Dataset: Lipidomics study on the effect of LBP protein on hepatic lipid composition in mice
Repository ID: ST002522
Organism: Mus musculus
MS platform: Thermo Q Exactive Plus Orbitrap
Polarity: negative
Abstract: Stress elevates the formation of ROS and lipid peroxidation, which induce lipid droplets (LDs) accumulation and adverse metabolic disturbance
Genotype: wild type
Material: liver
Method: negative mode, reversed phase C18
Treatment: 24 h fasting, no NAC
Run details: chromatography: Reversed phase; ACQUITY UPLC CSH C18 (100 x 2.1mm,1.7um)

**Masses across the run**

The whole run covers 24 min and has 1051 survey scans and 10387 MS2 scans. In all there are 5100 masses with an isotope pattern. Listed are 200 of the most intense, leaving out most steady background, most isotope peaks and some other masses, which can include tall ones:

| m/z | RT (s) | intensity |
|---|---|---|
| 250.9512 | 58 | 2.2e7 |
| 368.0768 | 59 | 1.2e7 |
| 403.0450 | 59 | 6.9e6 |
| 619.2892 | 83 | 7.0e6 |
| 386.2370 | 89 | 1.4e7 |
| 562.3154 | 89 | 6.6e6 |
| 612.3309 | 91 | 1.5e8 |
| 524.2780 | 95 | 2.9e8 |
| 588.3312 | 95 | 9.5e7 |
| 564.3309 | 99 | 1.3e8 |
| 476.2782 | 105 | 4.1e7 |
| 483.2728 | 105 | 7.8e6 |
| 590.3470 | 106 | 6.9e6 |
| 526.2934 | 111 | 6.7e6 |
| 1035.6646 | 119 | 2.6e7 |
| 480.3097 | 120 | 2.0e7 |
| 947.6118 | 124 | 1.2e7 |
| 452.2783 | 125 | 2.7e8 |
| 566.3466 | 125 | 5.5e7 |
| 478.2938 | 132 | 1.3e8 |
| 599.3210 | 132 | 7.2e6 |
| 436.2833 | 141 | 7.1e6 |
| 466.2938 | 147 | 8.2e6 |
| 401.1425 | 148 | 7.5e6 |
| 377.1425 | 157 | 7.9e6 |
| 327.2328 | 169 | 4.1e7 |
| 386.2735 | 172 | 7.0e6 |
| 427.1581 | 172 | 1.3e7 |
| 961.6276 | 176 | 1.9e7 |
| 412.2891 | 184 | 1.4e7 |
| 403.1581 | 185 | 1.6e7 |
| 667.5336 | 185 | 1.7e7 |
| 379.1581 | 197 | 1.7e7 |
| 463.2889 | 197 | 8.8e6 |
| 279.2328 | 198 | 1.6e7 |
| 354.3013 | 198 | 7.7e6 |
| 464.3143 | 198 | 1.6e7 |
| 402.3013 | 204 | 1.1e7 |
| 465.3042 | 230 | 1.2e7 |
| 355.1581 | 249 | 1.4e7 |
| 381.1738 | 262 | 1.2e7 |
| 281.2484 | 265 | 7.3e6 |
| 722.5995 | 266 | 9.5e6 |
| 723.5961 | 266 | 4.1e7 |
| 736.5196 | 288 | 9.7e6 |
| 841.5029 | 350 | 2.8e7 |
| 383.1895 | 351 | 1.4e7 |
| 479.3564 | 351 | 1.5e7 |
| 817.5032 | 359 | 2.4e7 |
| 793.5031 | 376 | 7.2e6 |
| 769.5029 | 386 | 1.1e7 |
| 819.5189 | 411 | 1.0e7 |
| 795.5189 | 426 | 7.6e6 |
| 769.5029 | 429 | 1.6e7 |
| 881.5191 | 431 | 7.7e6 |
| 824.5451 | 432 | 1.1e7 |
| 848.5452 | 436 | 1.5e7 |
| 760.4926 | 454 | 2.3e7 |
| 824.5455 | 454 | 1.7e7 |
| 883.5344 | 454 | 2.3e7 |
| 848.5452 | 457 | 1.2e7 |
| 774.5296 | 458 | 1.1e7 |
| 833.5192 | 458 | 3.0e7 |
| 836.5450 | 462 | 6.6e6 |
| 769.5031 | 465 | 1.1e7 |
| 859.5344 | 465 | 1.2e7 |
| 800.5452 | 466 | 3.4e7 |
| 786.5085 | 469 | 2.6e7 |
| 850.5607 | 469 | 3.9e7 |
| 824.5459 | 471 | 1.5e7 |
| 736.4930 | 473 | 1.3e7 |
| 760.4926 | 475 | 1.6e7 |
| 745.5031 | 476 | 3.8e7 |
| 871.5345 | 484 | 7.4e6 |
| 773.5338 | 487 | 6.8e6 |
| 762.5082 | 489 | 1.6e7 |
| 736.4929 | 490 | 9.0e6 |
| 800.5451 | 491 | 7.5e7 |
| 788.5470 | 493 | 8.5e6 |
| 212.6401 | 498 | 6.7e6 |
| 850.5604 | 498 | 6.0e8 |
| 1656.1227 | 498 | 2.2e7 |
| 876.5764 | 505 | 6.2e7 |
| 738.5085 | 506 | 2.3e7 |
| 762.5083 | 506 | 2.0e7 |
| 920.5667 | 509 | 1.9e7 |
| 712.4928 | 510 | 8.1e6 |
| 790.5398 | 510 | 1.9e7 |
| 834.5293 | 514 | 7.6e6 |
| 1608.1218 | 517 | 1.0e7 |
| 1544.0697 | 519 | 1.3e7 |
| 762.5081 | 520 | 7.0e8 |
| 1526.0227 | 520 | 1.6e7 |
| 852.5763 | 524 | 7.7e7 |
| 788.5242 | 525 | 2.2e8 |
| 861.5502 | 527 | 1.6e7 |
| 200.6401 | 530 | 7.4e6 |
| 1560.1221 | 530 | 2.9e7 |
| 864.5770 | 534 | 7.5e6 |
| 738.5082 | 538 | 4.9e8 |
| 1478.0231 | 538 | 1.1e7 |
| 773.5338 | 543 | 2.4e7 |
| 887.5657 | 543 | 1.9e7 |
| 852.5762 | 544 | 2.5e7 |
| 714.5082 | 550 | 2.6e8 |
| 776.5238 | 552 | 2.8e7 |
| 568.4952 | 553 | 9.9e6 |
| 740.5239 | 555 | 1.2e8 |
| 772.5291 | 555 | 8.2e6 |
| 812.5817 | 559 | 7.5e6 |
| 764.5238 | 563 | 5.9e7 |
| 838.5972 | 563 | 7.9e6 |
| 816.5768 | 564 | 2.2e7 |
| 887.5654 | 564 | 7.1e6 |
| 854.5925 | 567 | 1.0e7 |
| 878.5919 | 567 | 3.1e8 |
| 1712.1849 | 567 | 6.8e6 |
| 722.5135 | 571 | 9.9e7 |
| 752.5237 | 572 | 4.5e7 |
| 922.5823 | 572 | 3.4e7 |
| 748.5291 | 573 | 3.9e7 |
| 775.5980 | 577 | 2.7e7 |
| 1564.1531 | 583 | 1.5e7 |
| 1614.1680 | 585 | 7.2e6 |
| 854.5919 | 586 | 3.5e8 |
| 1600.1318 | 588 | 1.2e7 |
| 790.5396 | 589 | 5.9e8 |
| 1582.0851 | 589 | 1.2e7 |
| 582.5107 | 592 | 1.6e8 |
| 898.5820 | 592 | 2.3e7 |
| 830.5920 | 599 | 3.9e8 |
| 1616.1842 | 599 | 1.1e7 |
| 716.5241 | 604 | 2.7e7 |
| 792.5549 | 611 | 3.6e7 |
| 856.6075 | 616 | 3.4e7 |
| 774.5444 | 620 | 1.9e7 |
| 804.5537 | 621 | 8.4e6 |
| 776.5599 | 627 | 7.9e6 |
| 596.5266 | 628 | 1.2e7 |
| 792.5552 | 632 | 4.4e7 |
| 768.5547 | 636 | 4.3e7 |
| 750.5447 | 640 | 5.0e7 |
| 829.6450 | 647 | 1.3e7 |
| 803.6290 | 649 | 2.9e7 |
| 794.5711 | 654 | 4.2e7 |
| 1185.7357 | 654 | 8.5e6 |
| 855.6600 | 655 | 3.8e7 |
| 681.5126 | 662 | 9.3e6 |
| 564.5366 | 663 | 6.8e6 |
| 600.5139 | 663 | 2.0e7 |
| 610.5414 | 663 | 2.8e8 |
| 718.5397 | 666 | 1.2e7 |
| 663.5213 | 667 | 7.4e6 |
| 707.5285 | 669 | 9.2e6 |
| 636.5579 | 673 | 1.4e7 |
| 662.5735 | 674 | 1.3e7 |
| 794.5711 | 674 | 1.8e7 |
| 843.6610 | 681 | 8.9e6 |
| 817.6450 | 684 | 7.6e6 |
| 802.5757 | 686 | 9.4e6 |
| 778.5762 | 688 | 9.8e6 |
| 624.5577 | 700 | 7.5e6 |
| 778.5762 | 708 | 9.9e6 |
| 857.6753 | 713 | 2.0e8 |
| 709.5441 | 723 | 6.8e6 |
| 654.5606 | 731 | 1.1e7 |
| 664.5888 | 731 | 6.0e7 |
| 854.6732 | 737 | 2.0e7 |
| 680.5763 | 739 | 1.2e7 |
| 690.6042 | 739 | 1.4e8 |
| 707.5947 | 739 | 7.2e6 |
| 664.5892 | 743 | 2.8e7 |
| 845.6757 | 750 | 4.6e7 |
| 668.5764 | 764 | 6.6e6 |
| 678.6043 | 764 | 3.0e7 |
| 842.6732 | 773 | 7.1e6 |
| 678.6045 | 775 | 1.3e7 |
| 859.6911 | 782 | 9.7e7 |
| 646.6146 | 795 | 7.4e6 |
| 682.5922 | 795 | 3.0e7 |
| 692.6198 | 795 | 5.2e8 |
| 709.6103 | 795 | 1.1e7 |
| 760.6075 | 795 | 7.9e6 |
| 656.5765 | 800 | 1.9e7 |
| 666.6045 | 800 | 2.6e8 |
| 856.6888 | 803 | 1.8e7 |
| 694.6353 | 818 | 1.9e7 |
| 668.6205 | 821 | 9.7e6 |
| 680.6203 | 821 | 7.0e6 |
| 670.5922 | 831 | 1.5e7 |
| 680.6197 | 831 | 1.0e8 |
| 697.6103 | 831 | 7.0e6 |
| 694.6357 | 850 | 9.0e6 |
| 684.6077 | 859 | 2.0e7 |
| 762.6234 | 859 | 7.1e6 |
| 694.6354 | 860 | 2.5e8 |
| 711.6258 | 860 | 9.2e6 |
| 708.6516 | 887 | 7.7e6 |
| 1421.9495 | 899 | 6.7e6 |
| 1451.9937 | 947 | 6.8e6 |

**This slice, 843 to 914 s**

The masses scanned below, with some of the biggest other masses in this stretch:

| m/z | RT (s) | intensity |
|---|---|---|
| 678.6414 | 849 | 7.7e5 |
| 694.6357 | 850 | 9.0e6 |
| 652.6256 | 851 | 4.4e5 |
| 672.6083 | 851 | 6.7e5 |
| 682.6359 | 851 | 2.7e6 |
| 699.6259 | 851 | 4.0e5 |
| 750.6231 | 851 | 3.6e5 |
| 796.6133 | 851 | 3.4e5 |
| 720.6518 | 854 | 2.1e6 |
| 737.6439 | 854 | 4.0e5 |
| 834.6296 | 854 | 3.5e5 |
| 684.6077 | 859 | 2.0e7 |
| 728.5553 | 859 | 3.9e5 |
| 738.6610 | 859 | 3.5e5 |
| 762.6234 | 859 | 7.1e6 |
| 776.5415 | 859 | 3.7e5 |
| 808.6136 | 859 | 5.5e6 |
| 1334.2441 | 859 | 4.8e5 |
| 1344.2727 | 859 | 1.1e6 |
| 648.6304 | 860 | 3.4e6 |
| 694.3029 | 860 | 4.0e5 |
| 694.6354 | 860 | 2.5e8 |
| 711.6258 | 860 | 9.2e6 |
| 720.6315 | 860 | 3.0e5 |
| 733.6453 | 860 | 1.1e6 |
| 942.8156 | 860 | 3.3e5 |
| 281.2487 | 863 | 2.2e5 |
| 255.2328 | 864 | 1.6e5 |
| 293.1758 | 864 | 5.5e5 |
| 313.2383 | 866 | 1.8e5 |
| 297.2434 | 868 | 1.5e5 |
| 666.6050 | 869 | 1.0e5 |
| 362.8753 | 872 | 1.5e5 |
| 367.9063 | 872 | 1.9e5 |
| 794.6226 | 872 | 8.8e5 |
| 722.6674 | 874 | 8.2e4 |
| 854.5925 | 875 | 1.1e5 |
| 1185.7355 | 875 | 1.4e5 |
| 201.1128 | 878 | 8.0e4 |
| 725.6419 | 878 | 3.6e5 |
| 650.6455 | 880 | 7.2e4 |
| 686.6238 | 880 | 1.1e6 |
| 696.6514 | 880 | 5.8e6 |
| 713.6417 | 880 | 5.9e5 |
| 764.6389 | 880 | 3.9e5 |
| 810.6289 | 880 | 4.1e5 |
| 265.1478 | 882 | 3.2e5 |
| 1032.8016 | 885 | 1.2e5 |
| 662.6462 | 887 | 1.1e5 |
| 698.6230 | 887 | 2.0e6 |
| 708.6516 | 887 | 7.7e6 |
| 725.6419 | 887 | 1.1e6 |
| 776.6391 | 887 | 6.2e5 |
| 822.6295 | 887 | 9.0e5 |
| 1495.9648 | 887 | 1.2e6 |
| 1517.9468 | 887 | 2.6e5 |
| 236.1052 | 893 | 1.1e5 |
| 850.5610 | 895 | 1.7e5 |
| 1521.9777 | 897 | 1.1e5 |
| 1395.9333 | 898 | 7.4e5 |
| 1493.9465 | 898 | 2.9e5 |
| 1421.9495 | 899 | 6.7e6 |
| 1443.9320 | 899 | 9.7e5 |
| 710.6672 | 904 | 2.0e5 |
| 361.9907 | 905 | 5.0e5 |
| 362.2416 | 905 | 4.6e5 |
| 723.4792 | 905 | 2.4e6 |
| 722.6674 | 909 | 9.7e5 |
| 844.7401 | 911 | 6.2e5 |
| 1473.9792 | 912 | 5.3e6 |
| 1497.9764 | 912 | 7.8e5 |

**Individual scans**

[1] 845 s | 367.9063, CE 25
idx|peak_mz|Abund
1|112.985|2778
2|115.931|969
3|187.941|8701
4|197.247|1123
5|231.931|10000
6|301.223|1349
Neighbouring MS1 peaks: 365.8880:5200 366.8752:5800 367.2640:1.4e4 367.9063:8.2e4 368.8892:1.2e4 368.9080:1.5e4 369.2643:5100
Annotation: Reads as inorganic or metal-containing ion.

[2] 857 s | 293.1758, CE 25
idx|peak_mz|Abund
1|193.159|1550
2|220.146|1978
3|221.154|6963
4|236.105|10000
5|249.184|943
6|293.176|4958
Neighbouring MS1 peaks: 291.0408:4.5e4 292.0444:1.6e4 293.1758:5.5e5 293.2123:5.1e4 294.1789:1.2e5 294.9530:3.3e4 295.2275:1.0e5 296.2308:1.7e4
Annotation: Ion formula C17H25O4-; adduct and structure open.
Assigned peaks:
  m/z 193.159 C13H21O- (C4H4O3 lost)
  m/z 220.146 C14H20O2-•
  m/z 221.154 C14H21O2- (C3H4O2 lost)
  m/z 236.105 C13H16O4-•
  m/z 293.176 C17H25O4- (precursor)

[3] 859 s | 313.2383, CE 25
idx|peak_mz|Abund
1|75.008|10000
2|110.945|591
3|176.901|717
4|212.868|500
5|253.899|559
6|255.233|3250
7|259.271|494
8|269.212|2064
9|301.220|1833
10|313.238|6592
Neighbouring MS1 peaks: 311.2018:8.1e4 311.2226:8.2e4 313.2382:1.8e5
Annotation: C18H33O4-; most likely C18H34O4 as [M-H]-. No structure assigned.

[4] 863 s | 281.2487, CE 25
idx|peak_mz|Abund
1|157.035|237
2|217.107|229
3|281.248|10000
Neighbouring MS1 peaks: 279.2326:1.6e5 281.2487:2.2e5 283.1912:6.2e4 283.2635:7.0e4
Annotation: Ion formula probably C18H33O2-. May be an in-source fragment.

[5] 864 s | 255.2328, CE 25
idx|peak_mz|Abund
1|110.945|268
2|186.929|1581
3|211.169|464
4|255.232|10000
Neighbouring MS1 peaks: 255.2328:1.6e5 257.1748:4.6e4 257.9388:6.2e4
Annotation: Ion formula probably C16H31O2-. May be an in-source fragment.

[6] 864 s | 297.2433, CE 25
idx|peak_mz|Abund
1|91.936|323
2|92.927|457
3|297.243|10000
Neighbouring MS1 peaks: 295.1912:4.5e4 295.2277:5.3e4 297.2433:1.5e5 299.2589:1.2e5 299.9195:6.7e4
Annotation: Ion formula probably C18H33O3-. This scan alone may not settle the call.

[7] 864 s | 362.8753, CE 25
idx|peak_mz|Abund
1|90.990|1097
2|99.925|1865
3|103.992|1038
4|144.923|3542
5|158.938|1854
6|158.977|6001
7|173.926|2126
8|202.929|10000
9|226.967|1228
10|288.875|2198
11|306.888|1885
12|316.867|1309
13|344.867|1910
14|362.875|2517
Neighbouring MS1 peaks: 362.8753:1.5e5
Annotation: Reads as inorganic or metal-containing ion.

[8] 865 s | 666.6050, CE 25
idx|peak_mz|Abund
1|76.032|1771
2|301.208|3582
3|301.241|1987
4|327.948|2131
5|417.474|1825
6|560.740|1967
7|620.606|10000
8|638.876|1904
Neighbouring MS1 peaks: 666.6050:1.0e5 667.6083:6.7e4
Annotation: Ion formula probably C41H80NO5-.

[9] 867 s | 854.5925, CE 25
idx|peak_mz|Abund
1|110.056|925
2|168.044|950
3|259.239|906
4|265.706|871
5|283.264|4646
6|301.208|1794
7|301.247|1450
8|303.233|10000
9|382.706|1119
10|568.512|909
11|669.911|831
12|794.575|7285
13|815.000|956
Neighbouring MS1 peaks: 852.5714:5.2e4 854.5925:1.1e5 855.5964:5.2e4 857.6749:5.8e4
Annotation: C47H85NO10P-; most likely C46H84NO8P as [M+HCOO]-. No structure assigned. Class: Glycerophospholipids.
Assigned peaks:
  m/z 168.044 C4H11NO4P-
  m/z 283.264 C18H35O2-
  m/z 303.233 C20H31O2-

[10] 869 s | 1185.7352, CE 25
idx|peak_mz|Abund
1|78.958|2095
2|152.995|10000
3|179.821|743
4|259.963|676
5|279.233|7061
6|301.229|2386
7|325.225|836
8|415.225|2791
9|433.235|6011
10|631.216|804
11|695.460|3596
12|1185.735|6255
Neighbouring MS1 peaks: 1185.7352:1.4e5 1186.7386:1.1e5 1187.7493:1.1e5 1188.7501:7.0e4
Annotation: C63H111O16P2-; most likely C63H112O16P2 as [M-H]-. No structure assigned.
Assigned peaks:
  m/z 152.995 C3H6O5P-
  m/z 279.233 C18H31O2-
  m/z 415.225 C21H36O6P-
  m/z 433.235 C21H38O7P-
  m/z 1185.735 C63H111O16P2- (precursor)
Possible structures for C63H112O16P2 [M-H]- (probability):
  CCCCCC=CCC=CCCCCCCCC(=O)OCC(O)COP(=O)(O)OCC(O)COP(=O)(O)OCC(COC(=O)CCCCCCCC=CCC=CCCCCC)OC(=O)CCCCCCCC=CCC=CCCCCC: 43%
  1,2,2'-trilinoleoyl-,1'-monolysocardiolipin, CCCCCC=CCC=CCCCCCCCC(=O)OCC(COP(=O)(O)OCC(O)COP(=O)(O)OCC(CO)OC(=O)CCCCCCCC=CCC=CCCCCC)OC(=O)CCCCCCCC=CCC=CCCCCC: 15%
  something else: 42%

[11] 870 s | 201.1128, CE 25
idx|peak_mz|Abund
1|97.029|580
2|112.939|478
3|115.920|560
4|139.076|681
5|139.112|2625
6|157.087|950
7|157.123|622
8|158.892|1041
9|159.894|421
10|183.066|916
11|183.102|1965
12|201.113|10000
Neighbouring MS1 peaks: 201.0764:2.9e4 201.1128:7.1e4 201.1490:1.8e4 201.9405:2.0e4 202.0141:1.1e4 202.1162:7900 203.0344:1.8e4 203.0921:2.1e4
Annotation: Losses from the precursor: H2O to 183.102, CO2 to 157.123.

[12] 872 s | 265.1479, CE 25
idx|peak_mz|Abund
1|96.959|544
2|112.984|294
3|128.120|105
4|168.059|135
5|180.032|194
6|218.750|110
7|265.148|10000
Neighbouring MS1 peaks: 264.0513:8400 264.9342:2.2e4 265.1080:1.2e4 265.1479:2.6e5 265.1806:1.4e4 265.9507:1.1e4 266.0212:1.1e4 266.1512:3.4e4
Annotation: Ion formula C12H25O4S-; adduct and structure open. This scan alone may not settle the call.

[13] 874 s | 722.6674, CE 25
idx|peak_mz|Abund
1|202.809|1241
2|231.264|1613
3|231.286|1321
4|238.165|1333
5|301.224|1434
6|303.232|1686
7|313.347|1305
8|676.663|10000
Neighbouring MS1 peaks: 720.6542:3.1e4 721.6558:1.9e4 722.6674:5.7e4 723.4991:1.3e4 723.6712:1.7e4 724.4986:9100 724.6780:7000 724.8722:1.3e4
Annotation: Ion formula C45H88NO5-; adduct and structure open.
Assigned peaks:
  m/z 238.165 C10H24NO5-
  m/z 303.232 C20H31O2-
  m/z 313.347 C21H45O-
  m/z 676.663 C44H86NO3- (CH2O2 lost)

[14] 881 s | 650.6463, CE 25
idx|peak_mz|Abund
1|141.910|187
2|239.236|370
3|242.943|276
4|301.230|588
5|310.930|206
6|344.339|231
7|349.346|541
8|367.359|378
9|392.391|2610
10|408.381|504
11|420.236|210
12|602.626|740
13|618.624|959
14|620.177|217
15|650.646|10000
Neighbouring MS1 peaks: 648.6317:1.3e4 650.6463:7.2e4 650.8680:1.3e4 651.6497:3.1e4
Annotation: Likely the lipid Cer 42:0;O2 (C42H85NO3, [M-H]-). Another ion of the same compound would help confirm this.
Assigned peaks:
  m/z 349.346 C24H45O-
  m/z 367.359 C24H47O2-
  m/z 392.391 C26H50NO-
  m/z 650.646 C42H84NO3- (precursor)

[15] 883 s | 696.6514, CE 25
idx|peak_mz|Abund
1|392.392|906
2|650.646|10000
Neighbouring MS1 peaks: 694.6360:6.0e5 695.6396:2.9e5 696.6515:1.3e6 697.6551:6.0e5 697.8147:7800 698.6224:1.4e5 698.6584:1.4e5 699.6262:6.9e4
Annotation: Appears at about the same time as scan 14, and the two masses fit one molecule, C42H85NO3, as [M-H]- there and [M+HCOO]- here. Tentative: Cer 42:0;O2 (C42H85NO3, [M+HCOO]-).
Assigned peaks:
  m/z 650.646 C42H84NO3- (CH2O2 lost)

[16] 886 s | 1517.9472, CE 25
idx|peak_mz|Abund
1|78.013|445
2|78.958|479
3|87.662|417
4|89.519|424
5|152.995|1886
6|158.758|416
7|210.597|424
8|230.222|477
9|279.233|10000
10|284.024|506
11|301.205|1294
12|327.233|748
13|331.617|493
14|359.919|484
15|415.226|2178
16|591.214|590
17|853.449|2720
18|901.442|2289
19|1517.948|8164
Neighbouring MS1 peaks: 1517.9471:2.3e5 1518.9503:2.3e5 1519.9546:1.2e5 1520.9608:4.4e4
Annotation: Likely the lipid CL 76:12 (C85H142O17P2, [M+Na-2H]-). Another ion of the same compound would help confirm this.
Assigned peaks:
  m/z 279.233 C18H31O2-
  m/z 327.233 C22H31O2-
  m/z 1517.948 C85H140NaO17P2- (precursor)

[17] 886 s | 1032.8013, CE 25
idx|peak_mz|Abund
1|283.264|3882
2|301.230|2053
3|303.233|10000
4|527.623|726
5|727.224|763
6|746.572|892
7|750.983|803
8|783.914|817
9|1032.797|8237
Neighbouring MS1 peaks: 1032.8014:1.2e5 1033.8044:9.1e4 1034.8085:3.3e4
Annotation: C61H111NO9P-; most likely C61H112NO9P as [M-H]-. No structure assigned. Class: Glycerophospholipids.
Assigned peaks:
  m/z 283.264 C18H35O2-
  m/z 303.233 C20H31O2-
  m/z 746.572 C41H81NO8P-
  m/z 1032.797 C61H111NO9P- (precursor)

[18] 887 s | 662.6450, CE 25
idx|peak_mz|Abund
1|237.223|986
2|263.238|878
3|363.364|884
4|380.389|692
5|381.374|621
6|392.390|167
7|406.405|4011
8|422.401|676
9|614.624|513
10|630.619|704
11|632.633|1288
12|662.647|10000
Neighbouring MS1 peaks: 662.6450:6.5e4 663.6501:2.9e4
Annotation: Ion formula C43H84NO3-; adduct and structure open.
Assigned peaks:
  m/z 237.223 C16H29O-
  m/z 263.238 C18H31O-
  m/z 380.389 C25H50NO-
  m/z 381.374 C25H49O2-
  m/z 392.390 C26H50NO-
  m/z 406.405 C27H52NO-
  m/z 422.401 C27H52NO2-
  m/z 614.624 C42H80NO- (CH4O2 lost)
  m/z 630.619 C42H80NO2- (CH4O lost)
  m/z 632.633 C42H82NO2- (CH2O lost)
  m/z 662.647 C43H84NO3- (precursor)

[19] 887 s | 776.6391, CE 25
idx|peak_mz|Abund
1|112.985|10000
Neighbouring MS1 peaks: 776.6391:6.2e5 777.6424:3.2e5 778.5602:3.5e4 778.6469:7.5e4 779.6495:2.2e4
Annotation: Elutes with scan 18, and together they fit one molecule, C43H85NO3, as [M-H]- there and [M+CF3COO]- here. Likely the lipid Cer 43:1;O2 (C43H85NO3, [M+CF3COO]-). Another ion of the same compound would help confirm this.
Assigned peaks:
  m/z 112.985 C2F3O2-

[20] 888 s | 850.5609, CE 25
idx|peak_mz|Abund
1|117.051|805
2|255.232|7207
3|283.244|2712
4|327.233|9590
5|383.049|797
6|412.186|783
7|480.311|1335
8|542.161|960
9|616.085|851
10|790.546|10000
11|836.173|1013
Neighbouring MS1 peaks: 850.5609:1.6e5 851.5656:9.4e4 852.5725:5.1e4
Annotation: Ion formula C47H81NO10P-; adduct and structure open.
Assigned peaks:
  m/z 255.232 C16H31O2-
  m/z 327.233 C22H31O2-
  m/z 480.311 C30H42NO4-

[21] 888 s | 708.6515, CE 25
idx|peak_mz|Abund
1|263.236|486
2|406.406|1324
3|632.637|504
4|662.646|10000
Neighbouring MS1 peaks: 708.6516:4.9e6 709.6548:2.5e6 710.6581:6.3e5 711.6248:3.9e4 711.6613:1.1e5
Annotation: Elutes with scan 19, and together they fit one molecule, C43H85NO3, as [M+CF3COO]- there and [M+HCOO]- here. So this ion is probably C44H86NO5-.
Assigned peaks:
  m/z 406.406 C27H52NO-
  m/z 662.646 C43H84NO3- (CH2O2 lost)

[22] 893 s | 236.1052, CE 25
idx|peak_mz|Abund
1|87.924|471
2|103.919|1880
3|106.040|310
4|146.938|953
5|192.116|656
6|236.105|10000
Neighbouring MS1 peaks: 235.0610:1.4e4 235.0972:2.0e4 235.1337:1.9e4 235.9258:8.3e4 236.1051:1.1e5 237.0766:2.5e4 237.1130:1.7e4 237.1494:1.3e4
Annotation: Reads as inorganic or metal-containing ion. The spectrum may be mixed.

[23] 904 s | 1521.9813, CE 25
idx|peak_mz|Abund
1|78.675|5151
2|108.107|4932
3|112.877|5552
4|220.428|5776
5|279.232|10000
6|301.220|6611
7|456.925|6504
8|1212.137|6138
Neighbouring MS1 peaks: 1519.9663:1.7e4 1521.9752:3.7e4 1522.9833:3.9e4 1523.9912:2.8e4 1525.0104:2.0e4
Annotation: Ion formula probably C87H143O17P2-. Much of the strong signal is not assigned to this ion.

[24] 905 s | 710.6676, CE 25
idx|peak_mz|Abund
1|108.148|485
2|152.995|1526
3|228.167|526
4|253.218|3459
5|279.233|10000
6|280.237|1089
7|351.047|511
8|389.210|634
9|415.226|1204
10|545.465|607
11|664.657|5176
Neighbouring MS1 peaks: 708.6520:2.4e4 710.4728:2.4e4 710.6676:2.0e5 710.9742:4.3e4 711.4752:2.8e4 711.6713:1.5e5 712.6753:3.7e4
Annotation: [M+HCOO]- of Cer 43:0;O2, C43H87NO3.
Assigned peaks:
  m/z 253.218 C16H29O2-
  m/z 279.233 C18H31O2-

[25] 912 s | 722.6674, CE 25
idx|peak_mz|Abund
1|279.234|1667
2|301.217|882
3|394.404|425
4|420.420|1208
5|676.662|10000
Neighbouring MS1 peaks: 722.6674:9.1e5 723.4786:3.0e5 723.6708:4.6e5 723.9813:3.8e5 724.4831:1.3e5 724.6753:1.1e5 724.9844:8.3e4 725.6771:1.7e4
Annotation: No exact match. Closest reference: Cer 44:1;O3 ([M+HCOO]- 738.6617), shifted by -15.9949 (-O). So [M+HCOO]- of C44H87NO3. The scaffold is a hypothesis.
Assigned peaks:
  m/z 394.404 C26H52NO-
  m/z 420.420 C28H54NO-
  m/z 676.662 C44H86NO3- (CH2O2 lost)

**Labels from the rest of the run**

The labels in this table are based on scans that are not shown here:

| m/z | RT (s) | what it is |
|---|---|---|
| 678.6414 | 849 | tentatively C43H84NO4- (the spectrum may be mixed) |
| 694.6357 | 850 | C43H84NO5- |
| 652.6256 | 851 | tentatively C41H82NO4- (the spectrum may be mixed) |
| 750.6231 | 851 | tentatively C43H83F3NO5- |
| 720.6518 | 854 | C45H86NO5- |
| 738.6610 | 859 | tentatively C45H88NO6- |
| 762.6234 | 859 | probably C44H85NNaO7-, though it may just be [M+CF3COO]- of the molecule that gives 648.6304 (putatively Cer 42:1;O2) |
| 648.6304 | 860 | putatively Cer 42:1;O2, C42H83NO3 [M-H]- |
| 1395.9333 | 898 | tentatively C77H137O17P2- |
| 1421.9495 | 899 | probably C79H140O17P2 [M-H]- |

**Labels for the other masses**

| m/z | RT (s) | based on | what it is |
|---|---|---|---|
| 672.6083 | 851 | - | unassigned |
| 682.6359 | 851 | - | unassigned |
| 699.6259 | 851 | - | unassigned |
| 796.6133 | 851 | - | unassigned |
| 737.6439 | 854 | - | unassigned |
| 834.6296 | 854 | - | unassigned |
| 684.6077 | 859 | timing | probably [M+Cl]- of the molecule that gives 648.6304 (putatively Cer 42:1;O2) |
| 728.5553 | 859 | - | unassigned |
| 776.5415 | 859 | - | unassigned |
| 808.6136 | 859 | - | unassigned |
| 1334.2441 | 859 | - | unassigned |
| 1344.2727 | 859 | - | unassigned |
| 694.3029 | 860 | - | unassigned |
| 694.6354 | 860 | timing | probably [M+HCOO]- of the molecule that gives 648.6304 (putatively Cer 42:1;O2) |
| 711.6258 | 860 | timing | probably [M+NO3]- of the molecule that gives 648.6304 (putatively Cer 42:1;O2) |
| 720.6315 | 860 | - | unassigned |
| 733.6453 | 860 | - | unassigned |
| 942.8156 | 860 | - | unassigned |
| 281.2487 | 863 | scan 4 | tentatively C18H33O2- |
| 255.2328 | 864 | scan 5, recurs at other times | tentatively C16H31O2- (perhaps background, or a peak's tail) |
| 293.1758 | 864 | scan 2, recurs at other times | C17H25O4- (perhaps background, or a peak's tail) |
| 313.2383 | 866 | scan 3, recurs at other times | probably C18H34O4 [M-H]- (perhaps background, or a peak's tail) |
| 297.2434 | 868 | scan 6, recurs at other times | tentatively C18H33O3- (perhaps background, or a peak's tail) |
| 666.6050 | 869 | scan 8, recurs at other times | tentatively C41H80NO5- (perhaps background, or a peak's tail) |
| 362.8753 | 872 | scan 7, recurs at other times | probably an inorganic or metal-containing ion (perhaps background, or a peak's tail) |
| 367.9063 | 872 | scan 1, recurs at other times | probably an inorganic or metal-containing ion (perhaps background, or a peak's tail) |
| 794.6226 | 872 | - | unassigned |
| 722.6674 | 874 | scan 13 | C45H88NO5- |
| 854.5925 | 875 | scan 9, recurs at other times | probably C46H84NO8P [M+HCOO]- (perhaps background, or a peak's tail) |
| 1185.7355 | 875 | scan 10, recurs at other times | probably C63H112O16P2 [M-H]- (perhaps background, or a peak's tail) |
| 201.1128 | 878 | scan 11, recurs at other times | unassigned (perhaps background, or a peak's tail) |
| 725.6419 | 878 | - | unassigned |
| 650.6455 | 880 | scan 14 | likely Cer 42:0;O2, C42H85NO3 [M-H]- |
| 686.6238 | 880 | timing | probably [M+Cl]- of the molecule that gives 650.6455 (likely Cer 42:0;O2) |
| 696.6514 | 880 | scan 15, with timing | probably [M+HCOO]- of the molecule that gives 650.6455 (likely Cer 42:0;O2) |
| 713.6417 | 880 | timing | probably [M+NO3]- of the molecule that gives 650.6455 (likely Cer 42:0;O2) |
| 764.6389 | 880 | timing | probably [M+CF3COO]- of the molecule that gives 650.6455 (likely Cer 42:0;O2) |
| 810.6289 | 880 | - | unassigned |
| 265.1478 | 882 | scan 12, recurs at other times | probably C12H25O4S- (perhaps background, or a peak's tail) |
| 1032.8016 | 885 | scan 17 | probably C61H112NO9P [M-H]- |
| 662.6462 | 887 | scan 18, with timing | probably [M-H]- of the molecule that gives 776.6391 (likely Cer 43:1;O2) |
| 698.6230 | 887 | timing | probably [M+Cl]- of the molecule that gives 776.6391 (likely Cer 43:1;O2) |
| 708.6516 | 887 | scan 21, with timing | probably [M+HCOO]- of the molecule that gives 776.6391 (likely Cer 43:1;O2) |
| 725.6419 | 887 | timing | probably [M+NO3]- of the molecule that gives 776.6391 (likely Cer 43:1;O2) |
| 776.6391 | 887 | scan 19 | likely Cer 43:1;O2, C43H85NO3 [M+CF3COO]- |
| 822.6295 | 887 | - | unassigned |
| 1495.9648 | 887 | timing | probably [M-H]- of the molecule that gives 1517.9468 (likely CL 76:12) |
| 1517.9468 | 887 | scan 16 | likely CL 76:12, C85H142O17P2 [M+Na-2H]- |
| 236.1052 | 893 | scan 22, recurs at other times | probably an inorganic or metal-containing ion (perhaps background, or a peak's tail) |
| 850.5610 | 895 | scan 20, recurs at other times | C47H81NO10P- (perhaps background, or a peak's tail) |
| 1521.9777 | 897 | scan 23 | tentatively C87H143O17P2- (the spectrum may be mixed) |
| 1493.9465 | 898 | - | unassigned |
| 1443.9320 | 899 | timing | probably [M+Na-2H]- of the molecule that gives 1421.9495 (C79H140O17P2) |
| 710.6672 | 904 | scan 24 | Cer 43:0;O2, C43H87NO3 [M+HCOO]- |
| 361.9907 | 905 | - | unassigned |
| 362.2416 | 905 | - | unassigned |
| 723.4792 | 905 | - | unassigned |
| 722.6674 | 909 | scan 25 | probably C44H87NO3 [M+HCOO]- |
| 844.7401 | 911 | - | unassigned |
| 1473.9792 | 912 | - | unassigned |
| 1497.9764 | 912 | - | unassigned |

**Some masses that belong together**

- At 860 s, 4 masses probably come from one molecule, putatively Cer 42:1;O2 (C42H83NO3): 648.6304 [M-H]-, 694.6354 [M+HCOO]-, 684.6077 [M+Cl]- and 711.6258 [M+NO3]-.
- At 880 s, 5 masses probably come from one molecule, likely Cer 42:0;O2 (C42H85NO3): 650.6455 [M-H]-, 696.6514 [M+HCOO]-, 686.6238 [M+Cl]-, 713.6417 [M+NO3]- and 764.6389 [M+CF3COO]-.
- At 887 s, 5 masses probably come from one molecule, likely Cer 43:1;O2 (C43H85NO3): 776.6391 [M+CF3COO]-, 662.6462 [M-H]-, 708.6516 [M+HCOO]-, 698.6230 [M+Cl]- and 725.6419 [M+NO3]-.
- At 887 s, 2 masses probably come from one molecule, likely CL 76:12 (C85H142O17P2): 1517.9468 [M+Na-2H]- and 1495.9648 [M-H]-.
- At 899 s, 2 masses probably come from one molecule, C79H140O17P2: 1421.9495 [M-H]- and 1443.9320 [M+Na-2H]-.